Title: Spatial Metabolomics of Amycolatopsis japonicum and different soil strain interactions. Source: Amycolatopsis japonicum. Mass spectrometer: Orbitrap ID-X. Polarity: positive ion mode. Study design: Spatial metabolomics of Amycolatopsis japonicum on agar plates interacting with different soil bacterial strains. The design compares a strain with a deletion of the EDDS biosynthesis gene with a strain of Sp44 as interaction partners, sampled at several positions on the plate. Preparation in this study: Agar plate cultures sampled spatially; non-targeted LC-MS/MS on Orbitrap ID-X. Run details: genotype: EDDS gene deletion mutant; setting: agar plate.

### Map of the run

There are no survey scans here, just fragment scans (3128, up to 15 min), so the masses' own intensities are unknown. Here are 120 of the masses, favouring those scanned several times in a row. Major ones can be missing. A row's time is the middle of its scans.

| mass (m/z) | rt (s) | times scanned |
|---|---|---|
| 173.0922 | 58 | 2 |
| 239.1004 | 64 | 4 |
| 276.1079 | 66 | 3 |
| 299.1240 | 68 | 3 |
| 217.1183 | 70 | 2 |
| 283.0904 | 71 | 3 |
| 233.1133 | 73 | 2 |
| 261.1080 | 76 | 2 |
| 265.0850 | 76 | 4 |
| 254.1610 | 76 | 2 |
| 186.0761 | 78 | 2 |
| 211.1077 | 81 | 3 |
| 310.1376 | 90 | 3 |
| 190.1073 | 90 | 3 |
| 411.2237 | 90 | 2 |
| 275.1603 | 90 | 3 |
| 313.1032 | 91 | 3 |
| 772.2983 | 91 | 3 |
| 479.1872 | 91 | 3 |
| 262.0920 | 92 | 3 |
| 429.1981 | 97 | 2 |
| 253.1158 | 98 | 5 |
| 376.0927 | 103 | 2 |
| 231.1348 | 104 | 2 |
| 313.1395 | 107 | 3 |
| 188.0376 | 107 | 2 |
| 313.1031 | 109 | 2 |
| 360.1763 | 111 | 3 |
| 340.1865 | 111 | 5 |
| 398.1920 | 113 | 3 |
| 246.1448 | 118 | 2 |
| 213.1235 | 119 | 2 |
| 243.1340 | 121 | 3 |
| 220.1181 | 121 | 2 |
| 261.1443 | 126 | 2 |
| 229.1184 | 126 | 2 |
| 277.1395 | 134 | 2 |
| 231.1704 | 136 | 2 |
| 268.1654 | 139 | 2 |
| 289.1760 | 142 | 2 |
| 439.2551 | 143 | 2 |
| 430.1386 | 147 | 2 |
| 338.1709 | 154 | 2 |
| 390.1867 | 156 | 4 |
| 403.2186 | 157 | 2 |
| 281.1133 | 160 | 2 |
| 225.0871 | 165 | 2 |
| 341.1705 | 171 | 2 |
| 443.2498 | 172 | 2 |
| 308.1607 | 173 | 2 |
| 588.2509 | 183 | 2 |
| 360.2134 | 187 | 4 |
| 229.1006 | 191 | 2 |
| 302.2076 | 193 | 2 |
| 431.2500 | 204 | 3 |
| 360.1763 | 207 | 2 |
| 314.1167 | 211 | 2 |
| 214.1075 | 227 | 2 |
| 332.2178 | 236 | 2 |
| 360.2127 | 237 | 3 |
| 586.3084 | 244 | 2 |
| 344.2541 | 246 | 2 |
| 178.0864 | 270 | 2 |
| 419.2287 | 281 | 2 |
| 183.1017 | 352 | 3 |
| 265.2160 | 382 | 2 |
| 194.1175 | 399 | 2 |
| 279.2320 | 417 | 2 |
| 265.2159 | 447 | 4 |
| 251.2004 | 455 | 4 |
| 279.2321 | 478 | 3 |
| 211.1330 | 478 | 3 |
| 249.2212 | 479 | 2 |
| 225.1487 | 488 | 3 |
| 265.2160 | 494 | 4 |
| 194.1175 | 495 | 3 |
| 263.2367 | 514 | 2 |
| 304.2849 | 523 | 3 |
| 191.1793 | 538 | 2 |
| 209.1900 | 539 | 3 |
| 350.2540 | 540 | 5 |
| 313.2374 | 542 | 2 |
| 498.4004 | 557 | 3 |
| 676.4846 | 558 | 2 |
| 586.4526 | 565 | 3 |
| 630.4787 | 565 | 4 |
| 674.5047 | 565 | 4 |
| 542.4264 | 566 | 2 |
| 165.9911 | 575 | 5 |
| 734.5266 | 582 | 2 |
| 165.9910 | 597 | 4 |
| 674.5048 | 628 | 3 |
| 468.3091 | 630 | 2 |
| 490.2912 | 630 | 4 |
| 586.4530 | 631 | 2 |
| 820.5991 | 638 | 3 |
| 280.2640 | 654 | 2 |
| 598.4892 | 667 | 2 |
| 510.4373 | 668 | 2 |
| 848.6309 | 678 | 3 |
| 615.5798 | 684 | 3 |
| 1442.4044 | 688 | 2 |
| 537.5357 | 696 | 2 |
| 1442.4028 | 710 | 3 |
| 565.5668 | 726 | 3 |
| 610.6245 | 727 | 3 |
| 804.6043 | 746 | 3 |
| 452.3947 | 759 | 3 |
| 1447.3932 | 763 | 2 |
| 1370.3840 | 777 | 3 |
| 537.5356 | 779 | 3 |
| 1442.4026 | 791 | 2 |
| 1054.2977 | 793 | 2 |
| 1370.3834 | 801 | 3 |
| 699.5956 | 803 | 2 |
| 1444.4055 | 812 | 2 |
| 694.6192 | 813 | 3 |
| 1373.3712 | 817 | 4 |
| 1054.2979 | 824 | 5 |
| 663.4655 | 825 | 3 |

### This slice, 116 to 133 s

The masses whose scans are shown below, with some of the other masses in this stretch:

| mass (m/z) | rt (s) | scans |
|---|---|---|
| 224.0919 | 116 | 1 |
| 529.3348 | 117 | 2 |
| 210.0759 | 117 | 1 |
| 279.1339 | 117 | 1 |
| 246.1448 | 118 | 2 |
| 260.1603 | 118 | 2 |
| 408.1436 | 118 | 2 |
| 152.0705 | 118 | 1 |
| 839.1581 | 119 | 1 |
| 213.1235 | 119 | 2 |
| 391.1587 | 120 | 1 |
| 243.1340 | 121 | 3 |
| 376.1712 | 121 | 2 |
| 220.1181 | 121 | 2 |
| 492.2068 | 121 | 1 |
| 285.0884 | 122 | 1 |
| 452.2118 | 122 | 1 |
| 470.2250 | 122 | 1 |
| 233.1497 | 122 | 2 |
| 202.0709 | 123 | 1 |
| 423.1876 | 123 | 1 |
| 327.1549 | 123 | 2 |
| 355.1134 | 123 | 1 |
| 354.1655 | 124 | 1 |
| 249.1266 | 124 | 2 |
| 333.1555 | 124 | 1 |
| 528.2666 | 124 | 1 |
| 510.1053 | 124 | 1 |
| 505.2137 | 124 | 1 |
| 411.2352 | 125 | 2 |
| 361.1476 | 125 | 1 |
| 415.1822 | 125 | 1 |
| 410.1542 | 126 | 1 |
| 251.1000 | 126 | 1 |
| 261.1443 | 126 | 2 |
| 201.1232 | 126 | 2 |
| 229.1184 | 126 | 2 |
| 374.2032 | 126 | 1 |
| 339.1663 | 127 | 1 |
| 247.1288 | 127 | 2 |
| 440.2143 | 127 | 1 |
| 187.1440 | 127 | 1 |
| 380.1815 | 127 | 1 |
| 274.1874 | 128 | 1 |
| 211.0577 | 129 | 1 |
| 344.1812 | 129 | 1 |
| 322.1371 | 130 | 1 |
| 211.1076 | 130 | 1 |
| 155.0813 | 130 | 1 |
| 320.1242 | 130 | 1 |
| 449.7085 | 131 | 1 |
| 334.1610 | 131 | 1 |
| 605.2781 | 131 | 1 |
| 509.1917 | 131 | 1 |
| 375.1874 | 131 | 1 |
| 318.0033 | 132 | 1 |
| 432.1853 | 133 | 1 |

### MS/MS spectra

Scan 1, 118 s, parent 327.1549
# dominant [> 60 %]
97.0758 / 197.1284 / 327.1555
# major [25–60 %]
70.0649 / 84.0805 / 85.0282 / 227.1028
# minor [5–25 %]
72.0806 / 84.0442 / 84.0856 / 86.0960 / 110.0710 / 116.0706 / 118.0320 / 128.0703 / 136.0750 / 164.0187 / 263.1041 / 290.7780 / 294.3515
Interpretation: Tentative composition C15H23N2O6+. Estimated probability 0.89.
Annotated peaks:
70.0649 = C4H8N+
72.0806 = C4H10N+
84.0442 = C4H6NO+
84.0805 = C5H10N+
85.0282 = C4H5O2+
86.0960 = C5H12N+
97.0758 = C5H9N2+
116.0706 = C5H10NO2+
128.0703 = C6H10NO2+
136.0750 = C8H10NO+
164.0187 = C4H6NO6+
197.1284 = C10H17N2O2+
227.1028 = C10H15N2O4+
327.1555 = C15H23N2O6+ precursor

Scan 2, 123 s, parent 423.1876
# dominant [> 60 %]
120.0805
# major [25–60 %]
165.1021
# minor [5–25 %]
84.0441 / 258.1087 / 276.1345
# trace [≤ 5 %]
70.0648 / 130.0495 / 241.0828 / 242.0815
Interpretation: [M+H]+ of C19H26N4O7; probably Phe-Gln-Glu, NC(=O)CCC(NC(=O)C(N)Cc1ccccc1)C(=O)NC(CCC(=O)O)C(=O)O or a near isomer. Estimated probability 0.70. Class: Polypeptides.
Annotated peaks:
84.0441 = C4H6NO+
120.0805 = C8H10N+
165.1021 = C9H13N2O+
242.0815 = C14H12NO3+
258.1087 = C10H16N3O5+
276.1345 = C14H18N3O3+

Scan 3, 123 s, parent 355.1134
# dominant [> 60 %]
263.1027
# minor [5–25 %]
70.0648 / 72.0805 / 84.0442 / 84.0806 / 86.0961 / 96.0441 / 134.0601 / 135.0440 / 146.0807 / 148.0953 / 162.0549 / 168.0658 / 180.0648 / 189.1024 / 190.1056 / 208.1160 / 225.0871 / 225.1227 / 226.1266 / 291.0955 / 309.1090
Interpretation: Ion C15H19N2O8+, likely [M+H]+ of C15H18N2O8; structure open. Estimated probability 0.88. Class: Carboxylic acids and derivatives.
Annotated peaks:
70.0648 = C4H8N+
72.0805 = C4H10N+
84.0442 = C4H6NO+
84.0806 = C5H10N+
86.0961 = C5H12N+
96.0441 = C5H6NO+
134.0601 = C8H8NO+
135.0440 = C8H7O2+
146.0807 = C6H12NO3+
162.0549 = C9H8NO2+
168.0658 = C8H10NO3+
180.0648 = C9H10NO3+
189.1024 = C11H13N2O+
225.0871 = C10H13N2O4+
225.1227 = C11H17N2O3+
263.1027 = C13H15N2O4+ (loss of C2H4O4)

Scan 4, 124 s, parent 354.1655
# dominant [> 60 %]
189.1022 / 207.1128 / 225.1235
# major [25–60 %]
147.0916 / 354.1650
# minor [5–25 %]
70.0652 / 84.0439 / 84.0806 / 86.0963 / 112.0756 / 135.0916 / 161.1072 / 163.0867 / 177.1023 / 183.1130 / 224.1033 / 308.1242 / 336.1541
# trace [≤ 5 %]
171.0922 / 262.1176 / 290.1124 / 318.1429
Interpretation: Tentative composition C16H24N3O6+. This scan alone may not settle the call. Estimated probability 0.79.
Annotated peaks:
70.0652 = C4H8N+
84.0439 = C4H6NO+
84.0806 = C5H10N+
86.0963 = C5H12N+
112.0756 = C6H10NO+
135.0916 = C8H11N2+
147.0916 = C9H11N2+
161.1072 = C10H13N2+
163.0867 = C9H11N2O+
171.0922 = C11H11N2+
177.1023 = C10H13N2O+
183.1130 = C9H15N2O2+
189.1022 = C11H13N2O+
207.1128 = C11H15N2O2+
224.1033 = C10H14N3O3+
225.1235 = C11H17N2O3+
262.1176 = C13H16N3O3+ (loss of C3H8O3)
290.1124 = C14H16N3O4+
308.1242 = C14H18N3O5+ (loss of C2H6O)
336.1541 = C16H22N3O5+ (loss of H2O)
354.1650 = C16H24N3O6+ precursor

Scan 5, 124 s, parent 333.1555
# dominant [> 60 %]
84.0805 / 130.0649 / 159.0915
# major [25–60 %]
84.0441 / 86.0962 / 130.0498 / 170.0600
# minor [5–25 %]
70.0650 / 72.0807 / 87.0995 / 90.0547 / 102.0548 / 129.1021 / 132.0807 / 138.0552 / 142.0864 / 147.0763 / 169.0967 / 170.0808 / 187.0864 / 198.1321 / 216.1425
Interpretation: [M+H]+ of C16H20N4O4; a weak lead is tryptophylglutamine, NC(=O)CCC(NC(=O)C(N)Cc1c[nH]c2ccccc12)C(=O)O or something close to it. Estimated probability 0.55. Class: Carboxylic acids and derivatives.
Annotated peaks:
70.0650 = C4H8N+
72.0807 = C4H10N+
84.0441 = C4H6NO+
84.0805 = C5H10N+
86.0962 = C5H12N+
90.0547 = C3H8NO2+
102.0548 = C4H8NO2+
129.1021 = C6H13N2O+
130.0498 = C5H8NO3+
130.0649 = C9H8N+
132.0807 = C9H10N+
138.0552 = C7H8NO2+
142.0864 = C7H12NO2+
147.0763 = C5H11N2O3+
159.0915 = C10H11N2+
169.0967 = C8H13N2O2+
170.0600 = C11H8NO+
170.0808 = C8H12NO3+
187.0864 = C11H11N2O+

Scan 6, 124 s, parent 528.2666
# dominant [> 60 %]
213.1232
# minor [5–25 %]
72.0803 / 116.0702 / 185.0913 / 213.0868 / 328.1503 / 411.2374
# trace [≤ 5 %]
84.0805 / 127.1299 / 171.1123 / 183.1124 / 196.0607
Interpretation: Ion C23H38N5O9+, likely [M+H]+ of C23H37N5O9; structure open. Estimated probability 0.86. Class: Polypeptides.
Annotated peaks:
72.0803 = C4H10N+
116.0702 = C5H10NO2+
171.1123 = C8H15N2O2+
185.0913 = C8H13N2O3+
213.0868 = C9H13N2O4+
213.1232 = C10H17N2O3+
328.1503 = C14H22N3O6+

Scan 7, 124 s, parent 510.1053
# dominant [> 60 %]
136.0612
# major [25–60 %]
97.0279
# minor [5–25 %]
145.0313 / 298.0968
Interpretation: Ion C16H25N5O10PS+, likely [M+H]+ of C16H24N5O10PS; structure open. Estimated probability 0.83. Class: Purine nucleotides.
Chance of each structure for C16H24N5O10PS [M+H]+:
CSCC1OC(n2cnc3c(=N)n(C4OC(COP(=O)(O)O)C(O)C4O)cnc32)C(O)C1O (in silico) 0.11
other 0.89
Annotated peaks:
97.0279 = C5H5O2+
136.0612 = C5H6N5+
145.0313 = C6H9O2S+

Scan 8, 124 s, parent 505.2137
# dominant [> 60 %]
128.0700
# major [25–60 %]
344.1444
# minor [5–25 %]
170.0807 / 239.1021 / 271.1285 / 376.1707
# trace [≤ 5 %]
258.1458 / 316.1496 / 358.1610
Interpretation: Tentative composition C20H33N4O11+. Estimated probability 0.66.
Annotated peaks:
128.0700 = C6H10NO2+
170.0807 = C8H12NO3+
239.1021 = C11H15N2O4+
271.1285 = C12H19N2O5+
316.1496 = C13H22N3O6+
344.1444 = C14H22N3O7+
358.1610 = C15H24N3O7+
376.1707 = C15H26N3O8+

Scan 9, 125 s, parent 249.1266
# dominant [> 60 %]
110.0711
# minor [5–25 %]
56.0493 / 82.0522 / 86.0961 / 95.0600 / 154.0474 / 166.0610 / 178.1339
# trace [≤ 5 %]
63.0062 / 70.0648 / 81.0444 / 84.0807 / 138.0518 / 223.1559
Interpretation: Ion formula C10H21N2O3S+; adduct and structure open. This scan alone may not settle the call. Some main peaks are unassigned, so the spectrum may be mixed.

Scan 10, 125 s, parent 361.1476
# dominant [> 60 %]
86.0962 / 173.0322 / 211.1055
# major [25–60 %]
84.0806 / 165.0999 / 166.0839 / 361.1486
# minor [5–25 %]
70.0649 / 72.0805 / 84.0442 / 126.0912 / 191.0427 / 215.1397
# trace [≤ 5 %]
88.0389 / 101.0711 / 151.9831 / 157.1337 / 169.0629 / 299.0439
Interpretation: Tentative composition C15H22N4NaO5+. Estimated probability 0.76. Class: Carboxylic acids and derivatives. This ion alone may not settle the call.
Annotated peaks:
70.0649 = C4H8N+
72.0805 = C4H10N+
84.0442 = C4H6NO+
84.0806 = C5H10N+
86.0962 = C5H12N+
101.0711 = C4H9N2O+
126.0912 = C7H12NO+
157.1337 = C8H17N2O+
165.0999 = C7H14N2NaO+
166.0839 = C7H13NNaO2+
173.0322 = C7H6N2NaO2+
191.0427 = C7H8N2NaO3+
211.1055 = C8H16N2NaO3+
215.1397 = C13H20NaO+
361.1486 = C15H22N4NaO5+ precursor

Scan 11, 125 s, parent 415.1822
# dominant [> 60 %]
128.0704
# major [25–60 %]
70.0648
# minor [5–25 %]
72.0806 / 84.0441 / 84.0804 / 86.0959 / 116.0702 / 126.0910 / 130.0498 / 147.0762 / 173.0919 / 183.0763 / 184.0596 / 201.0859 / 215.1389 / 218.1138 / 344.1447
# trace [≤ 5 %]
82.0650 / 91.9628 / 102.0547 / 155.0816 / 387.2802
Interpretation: Tentative composition C17H27N4O8+. Estimated probability 0.51.
Annotated peaks:
70.0648 = C4H8N+
72.0806 = C4H10N+
82.0650 = C5H8N+
84.0441 = C4H6NO+
84.0804 = C5H10N+
86.0959 = C5H12N+
102.0547 = C4H8NO2+
116.0702 = C5H10NO2+
126.0910 = C7H12NO+
128.0704 = C6H10NO2+
130.0498 = C5H8NO3+
147.0762 = C5H11N2O3+
155.0816 = C7H11N2O2+
173.0919 = C7H13N2O3+
183.0763 = C8H11N2O3+
184.0596 = C8H10NO4+
201.0859 = C8H13N2O4+
215.1389 = C10H19N2O3+
218.1138 = C8H16N3O4+
344.1447 = C14H22N3O7+ (loss of C3H5NO)

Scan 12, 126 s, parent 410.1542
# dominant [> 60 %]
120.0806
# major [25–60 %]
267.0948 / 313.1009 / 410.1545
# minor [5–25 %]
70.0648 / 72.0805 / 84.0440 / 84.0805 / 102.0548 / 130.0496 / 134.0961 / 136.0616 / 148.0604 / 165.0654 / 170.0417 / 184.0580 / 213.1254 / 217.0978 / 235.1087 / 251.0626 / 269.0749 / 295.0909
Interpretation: Fragments with one fitting formula: 148.0604 C5H10NO4+, 136.0616 C5H6N5+, 134.0961 C9H12N+, 130.0496 C5H8NO3+, 120.0806 C8H10N+, 102.0548 C4H8NO2+, 84.0805 C5H10N+, 84.0440 C4H6NO+, 72.0805 C4H10N+, 70.0648 C4H8N+.

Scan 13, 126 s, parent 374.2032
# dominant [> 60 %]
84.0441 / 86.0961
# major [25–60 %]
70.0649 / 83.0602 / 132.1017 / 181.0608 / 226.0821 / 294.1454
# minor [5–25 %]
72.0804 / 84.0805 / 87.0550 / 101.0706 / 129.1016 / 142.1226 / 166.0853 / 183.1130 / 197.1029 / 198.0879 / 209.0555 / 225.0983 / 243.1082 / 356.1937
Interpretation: Ion C15H28N5O6+, likely [M+H]+ of C15H27N5O6; structure open. Estimated probability 0.80.
Chance of each structure for C15H27N5O6 [M+H]+:
Gln-Asn-Leu, CC(C)CC(NC(=O)C(CC(N)=O)NC(=O)C(N)CCC(N)=O)C(=O)O 0.21
Asn-Gln-Leu, CC(C)CC(NC(=O)C(CCC(N)=O)NC(=O)C(N)CC(N)=O)C(=O)O 0.08
Gln-Asn-Ile, CCC(C)C(NC(=O)C(CC(N)=O)NC(=O)C(N)CCC(N)=O)C(=O)O 0.06
Asn-Gln-Ile, CCC(C)C(NC(=O)C(CCC(N)=O)NC(=O)C(N)CC(N)=O)C(=O)O 0.04
other 0.61
Annotated peaks:
70.0649 = C4H8N+
72.0804 = C4H10N+
83.0602 = C4H7N2+
84.0441 = C4H6NO+
84.0805 = C5H10N+
86.0961 = C5H12N+
87.0550 = C3H7N2O+
101.0706 = C4H9N2O+
129.1016 = C6H13N2O+
132.1017 = C6H14NO2+
142.1226 = C8H16NO+
166.0853 = C9H12NO2+
181.0608 = C8H9N2O3+
183.1130 = C9H15N2O2+
197.1029 = C8H13N4O2+
225.0983 = C9H13N4O3+
226.0821 = C9H12N3O4+
243.1082 = C9H15N4O4+
294.1454 = C14H20N3O4+
356.1937 = C15H26N5O5+ (loss of H2O)

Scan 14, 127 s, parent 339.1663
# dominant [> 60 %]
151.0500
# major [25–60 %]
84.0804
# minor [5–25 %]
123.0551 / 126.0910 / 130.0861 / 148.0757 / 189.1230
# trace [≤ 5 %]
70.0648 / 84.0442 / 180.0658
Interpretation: Tentative composition C15H23N4O5+. Estimated probability 0.80. Class: Carboxylic acids and derivatives.
Annotated peaks:
84.0804 = C5H10N+
123.0551 = C6H7N2O+
126.0910 = C7H12NO+
130.0861 = C6H12NO2+
148.0757 = C9H10NO+
151.0500 = C7H7N2O2+
189.1230 = C8H17N2O3+

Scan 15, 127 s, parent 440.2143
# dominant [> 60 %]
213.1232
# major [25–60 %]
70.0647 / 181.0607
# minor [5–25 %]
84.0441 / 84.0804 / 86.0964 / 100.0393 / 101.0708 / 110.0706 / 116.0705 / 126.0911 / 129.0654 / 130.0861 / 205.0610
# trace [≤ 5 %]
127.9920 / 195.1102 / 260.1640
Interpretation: Tentative composition C19H30N5O7+. This ion alone may not settle the call. Estimated probability 0.90.
Annotated peaks:
70.0647 = C4H8N+
84.0441 = C4H6NO+
84.0804 = C5H10N+
86.0964 = C5H12N+
100.0393 = C4H6NO2+
101.0708 = C4H9N2O+
110.0706 = C5H8N3+
116.0705 = C5H10NO2+
126.0911 = C7H12NO+
129.0654 = C5H9N2O2+
130.0861 = C6H12NO2+
181.0607 = C8H9N2O3+
205.0610 = C10H9N2O3+
213.1232 = C10H17N2O3+
260.1640 = C16H22NO2+

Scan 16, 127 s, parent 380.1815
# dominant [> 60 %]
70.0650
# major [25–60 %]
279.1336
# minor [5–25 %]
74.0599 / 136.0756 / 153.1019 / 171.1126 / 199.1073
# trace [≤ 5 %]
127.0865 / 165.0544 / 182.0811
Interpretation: [M+H]+ of C18H25N3O6; a weak lead is Thr-Pro-Tyr, CC(O)C(N)C(=O)N1CCCC1C(=O)NC(Cc1ccc(O)cc1)C(=O)O or something close to it. Estimated probability 0.53.
Annotated peaks:
70.0650 = C4H8N+
74.0599 = C3H8NO+
136.0756 = C8H10NO+
153.1019 = C8H13N2O+
171.1126 = C8H15N2O2+
182.0811 = C9H12NO3+
199.1073 = C9H15N2O3+
279.1336 = C14H19N2O4+

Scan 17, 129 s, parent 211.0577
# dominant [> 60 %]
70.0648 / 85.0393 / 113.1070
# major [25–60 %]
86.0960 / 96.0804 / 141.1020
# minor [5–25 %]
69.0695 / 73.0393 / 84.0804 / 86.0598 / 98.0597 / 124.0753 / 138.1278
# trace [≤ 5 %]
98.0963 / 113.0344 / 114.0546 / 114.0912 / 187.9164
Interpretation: Fragments with one fitting formula: 85.0393 C3H5N2O+, 73.0393 C2H5N2O+, 69.0695 C5H9+. Ranked ion formulas (unconfirmed): C6H15N2O2S2+, score 0.24.

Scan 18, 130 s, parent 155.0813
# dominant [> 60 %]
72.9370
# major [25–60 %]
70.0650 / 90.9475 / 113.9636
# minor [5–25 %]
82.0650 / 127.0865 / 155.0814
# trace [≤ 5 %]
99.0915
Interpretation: Tentative composition C7H11N2O2+. Some main peaks are unassigned, so the spectrum may be mixed.

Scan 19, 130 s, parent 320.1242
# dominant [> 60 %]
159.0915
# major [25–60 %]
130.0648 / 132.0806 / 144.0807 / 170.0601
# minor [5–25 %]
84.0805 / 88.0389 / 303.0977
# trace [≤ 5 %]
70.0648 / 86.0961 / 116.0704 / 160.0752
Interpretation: [M+H]+ of C15H17N3O5; probably Tryptophyl-Aspartate, NC(Cc1c[nH]c2ccccc12)C(=O)NC(CC(=O)O)C(=O)O or a near isomer. Estimated probability 0.70. Class: Carboxylic acids and derivatives.
Annotated peaks:
84.0805 = C5H10N+
88.0389 = C3H6NO2+
130.0648 = C9H8N+
132.0806 = C9H10N+
144.0807 = C10H10N+
159.0915 = C10H11N2+
170.0601 = C11H8NO+
303.0977 = C15H15N2O5+ (loss of NH3)

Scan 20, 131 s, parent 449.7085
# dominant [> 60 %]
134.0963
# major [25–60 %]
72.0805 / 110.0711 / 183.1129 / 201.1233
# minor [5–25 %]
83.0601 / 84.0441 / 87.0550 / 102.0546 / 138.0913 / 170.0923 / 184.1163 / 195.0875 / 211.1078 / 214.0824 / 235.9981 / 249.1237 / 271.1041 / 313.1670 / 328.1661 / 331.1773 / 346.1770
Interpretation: Fragments with one fitting formula: 170.0923 C7H12N3O2+, 138.0913 C8H12NO+, 134.0963 C9H12N+, 110.0711 C5H8N3+, 102.0546 C4H8NO2+, 87.0550 C3H7N2O+, 84.0441 C4H6NO+, 83.0601 C4H7N2+, 72.0805 C4H10N+.

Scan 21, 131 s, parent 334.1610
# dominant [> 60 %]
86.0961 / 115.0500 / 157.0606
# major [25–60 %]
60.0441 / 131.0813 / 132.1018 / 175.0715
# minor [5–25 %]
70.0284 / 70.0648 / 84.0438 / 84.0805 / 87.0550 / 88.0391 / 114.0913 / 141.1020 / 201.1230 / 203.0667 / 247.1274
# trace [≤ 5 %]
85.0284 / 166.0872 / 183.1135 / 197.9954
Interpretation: [M+H]+ of C13H23N3O7; a weak lead is Ser-Asp-Leu, CC(C)CC(NC(=O)C(CC(=O)O)NC(=O)C(N)CO)C(=O)O or something close to it. Estimated probability 0.51. Class: Polypeptides.
Chance of each structure for C13H23N3O7 [M+H]+:
Ser-Asp-Leu, CC(C)CC(NC(=O)C(CC(=O)O)NC(=O)C(N)CO)C(=O)O 0.23
Ser-Asp-Ile, CCC(C)C(NC(=O)C(CC(=O)O)NC(=O)C(N)CO)C(=O)O 0.08
other 0.69
Annotated peaks:
60.0441 = C2H6NO+
70.0284 = C3H4NO+
70.0648 = C4H8N+
84.0438 = C4H6NO+
84.0805 = C5H10N+
85.0284 = C4H5O2+
86.0961 = C5H12N+
87.0550 = C3H7N2O+
88.0391 = C3H6NO2+
114.0913 = C6H12NO+
115.0500 = C4H7N2O2+
131.0813 = C5H11N2O2+
132.1018 = C6H14NO2+
141.1020 = C7H13N2O+
157.0606 = C6H9N2O3+
175.0715 = C6H11N2O4+
183.1135 = C9H15N2O2+
201.1230 = C9H17N2O3+
203.0667 = C7H11N2O5+

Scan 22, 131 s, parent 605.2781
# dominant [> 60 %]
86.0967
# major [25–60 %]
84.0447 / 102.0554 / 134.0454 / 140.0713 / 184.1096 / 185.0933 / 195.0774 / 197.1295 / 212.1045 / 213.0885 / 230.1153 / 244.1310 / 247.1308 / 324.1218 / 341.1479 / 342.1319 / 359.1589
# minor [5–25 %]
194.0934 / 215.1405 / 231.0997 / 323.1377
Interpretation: Fragments with one fitting formula: 102.0554 C4H8NO2+, 86.0967 C5H12N+, 84.0447 C4H6NO+.

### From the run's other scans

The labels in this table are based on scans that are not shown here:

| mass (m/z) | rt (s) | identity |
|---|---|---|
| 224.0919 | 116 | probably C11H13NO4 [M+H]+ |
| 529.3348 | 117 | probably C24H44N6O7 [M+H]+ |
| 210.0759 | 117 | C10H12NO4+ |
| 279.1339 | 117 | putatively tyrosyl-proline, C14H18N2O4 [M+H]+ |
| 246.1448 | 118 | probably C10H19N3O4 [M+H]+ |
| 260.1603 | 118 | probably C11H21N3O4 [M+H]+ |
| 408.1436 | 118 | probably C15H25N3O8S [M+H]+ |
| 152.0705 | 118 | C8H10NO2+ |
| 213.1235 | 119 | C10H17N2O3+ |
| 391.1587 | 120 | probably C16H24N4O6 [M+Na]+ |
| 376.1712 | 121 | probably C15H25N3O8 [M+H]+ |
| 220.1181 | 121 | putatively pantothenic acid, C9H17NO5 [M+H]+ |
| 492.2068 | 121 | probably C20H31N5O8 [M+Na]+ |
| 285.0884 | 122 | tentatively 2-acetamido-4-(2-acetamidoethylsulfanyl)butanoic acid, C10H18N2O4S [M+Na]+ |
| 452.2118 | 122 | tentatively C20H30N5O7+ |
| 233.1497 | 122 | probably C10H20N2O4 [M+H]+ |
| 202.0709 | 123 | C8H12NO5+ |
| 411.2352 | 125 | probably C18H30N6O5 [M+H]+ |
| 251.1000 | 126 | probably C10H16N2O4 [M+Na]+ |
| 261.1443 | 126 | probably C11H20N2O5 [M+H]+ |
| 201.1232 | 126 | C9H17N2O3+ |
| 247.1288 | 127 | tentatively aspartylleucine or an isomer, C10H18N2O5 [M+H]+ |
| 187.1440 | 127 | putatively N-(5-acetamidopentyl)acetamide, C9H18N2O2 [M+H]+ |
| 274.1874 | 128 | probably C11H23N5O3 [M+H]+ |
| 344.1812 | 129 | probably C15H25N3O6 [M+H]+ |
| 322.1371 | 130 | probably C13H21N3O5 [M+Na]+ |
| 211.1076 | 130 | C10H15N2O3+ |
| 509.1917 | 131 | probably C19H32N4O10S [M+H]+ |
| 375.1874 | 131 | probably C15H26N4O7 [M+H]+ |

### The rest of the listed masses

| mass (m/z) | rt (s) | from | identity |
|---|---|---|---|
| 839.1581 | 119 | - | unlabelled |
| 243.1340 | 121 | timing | probably [M+H-NH3]+ of the molecule that gives 260.1603 (C11H21N3O4) |
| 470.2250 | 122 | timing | probably [M+H]+ of the molecule that gives 492.2068 (C20H31N5O8) |
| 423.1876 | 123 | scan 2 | likely Phe-Gln-Glu or an isomer, C19H26N4O7 [M+H]+ |
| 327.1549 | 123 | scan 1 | tentatively C15H23N2O6+ |
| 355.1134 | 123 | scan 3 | probably C15H18N2O8 [M+H]+ |
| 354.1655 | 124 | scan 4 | tentatively C16H24N3O6+ |
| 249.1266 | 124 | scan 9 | probably C10H21N2O3S+ (the spectrum may be mixed) |
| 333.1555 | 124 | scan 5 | tentatively tryptophylglutamine or an isomer, C16H20N4O4 [M+H]+ |
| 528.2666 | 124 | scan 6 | probably C23H37N5O9 [M+H]+ |
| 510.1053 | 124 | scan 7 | probably C16H24N5O10PS [M+H]+ |
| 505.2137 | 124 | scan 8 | tentatively C20H33N4O11+ |
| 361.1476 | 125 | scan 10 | tentatively C15H22N4NaO5+ |
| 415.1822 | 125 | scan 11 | tentatively C17H27N4O8+ |
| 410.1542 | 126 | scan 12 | unlabelled |
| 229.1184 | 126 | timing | probably [M+H]+ of the molecule that gives 251.1000 (C10H16N2O4) |
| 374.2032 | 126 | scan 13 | probably C15H27N5O6 [M+H]+ |
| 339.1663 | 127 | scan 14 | tentatively C15H23N4O5+ |
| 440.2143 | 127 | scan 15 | tentatively C19H30N5O7+ |
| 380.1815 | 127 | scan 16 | tentatively Thr-Pro-Tyr or an isomer, C18H25N3O6 [M+H]+ |
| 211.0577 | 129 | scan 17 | unlabelled |
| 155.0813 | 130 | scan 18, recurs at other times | tentatively C7H11N2O2+ (the spectrum may be mixed) (perhaps background, or a peak's tail) |
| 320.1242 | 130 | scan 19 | likely Tryptophyl-Aspartate or an isomer, C15H17N3O5 [M+H]+ |
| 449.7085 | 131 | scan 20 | unlabelled |
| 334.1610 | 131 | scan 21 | tentatively Ser-Asp-Leu or an isomer, C13H23N3O7 [M+H]+ |
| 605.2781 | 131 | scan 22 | unlabelled |
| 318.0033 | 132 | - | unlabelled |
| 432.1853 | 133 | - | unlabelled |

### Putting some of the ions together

- At 118 s, 2 masses probably come from one molecule, C11H21N3O4: 260.1603 [M+H]+ and 243.1340 [M+H-NH3]+.
- At 121 s, 2 masses probably come from one molecule, C20H31N5O8: 492.2068 [M+Na]+ and 470.2250 [M+H]+.
- At 126 s, 2 masses probably come from one molecule, C10H16N2O4: 251.1000 [M+Na]+ and 229.1184 [M+H]+.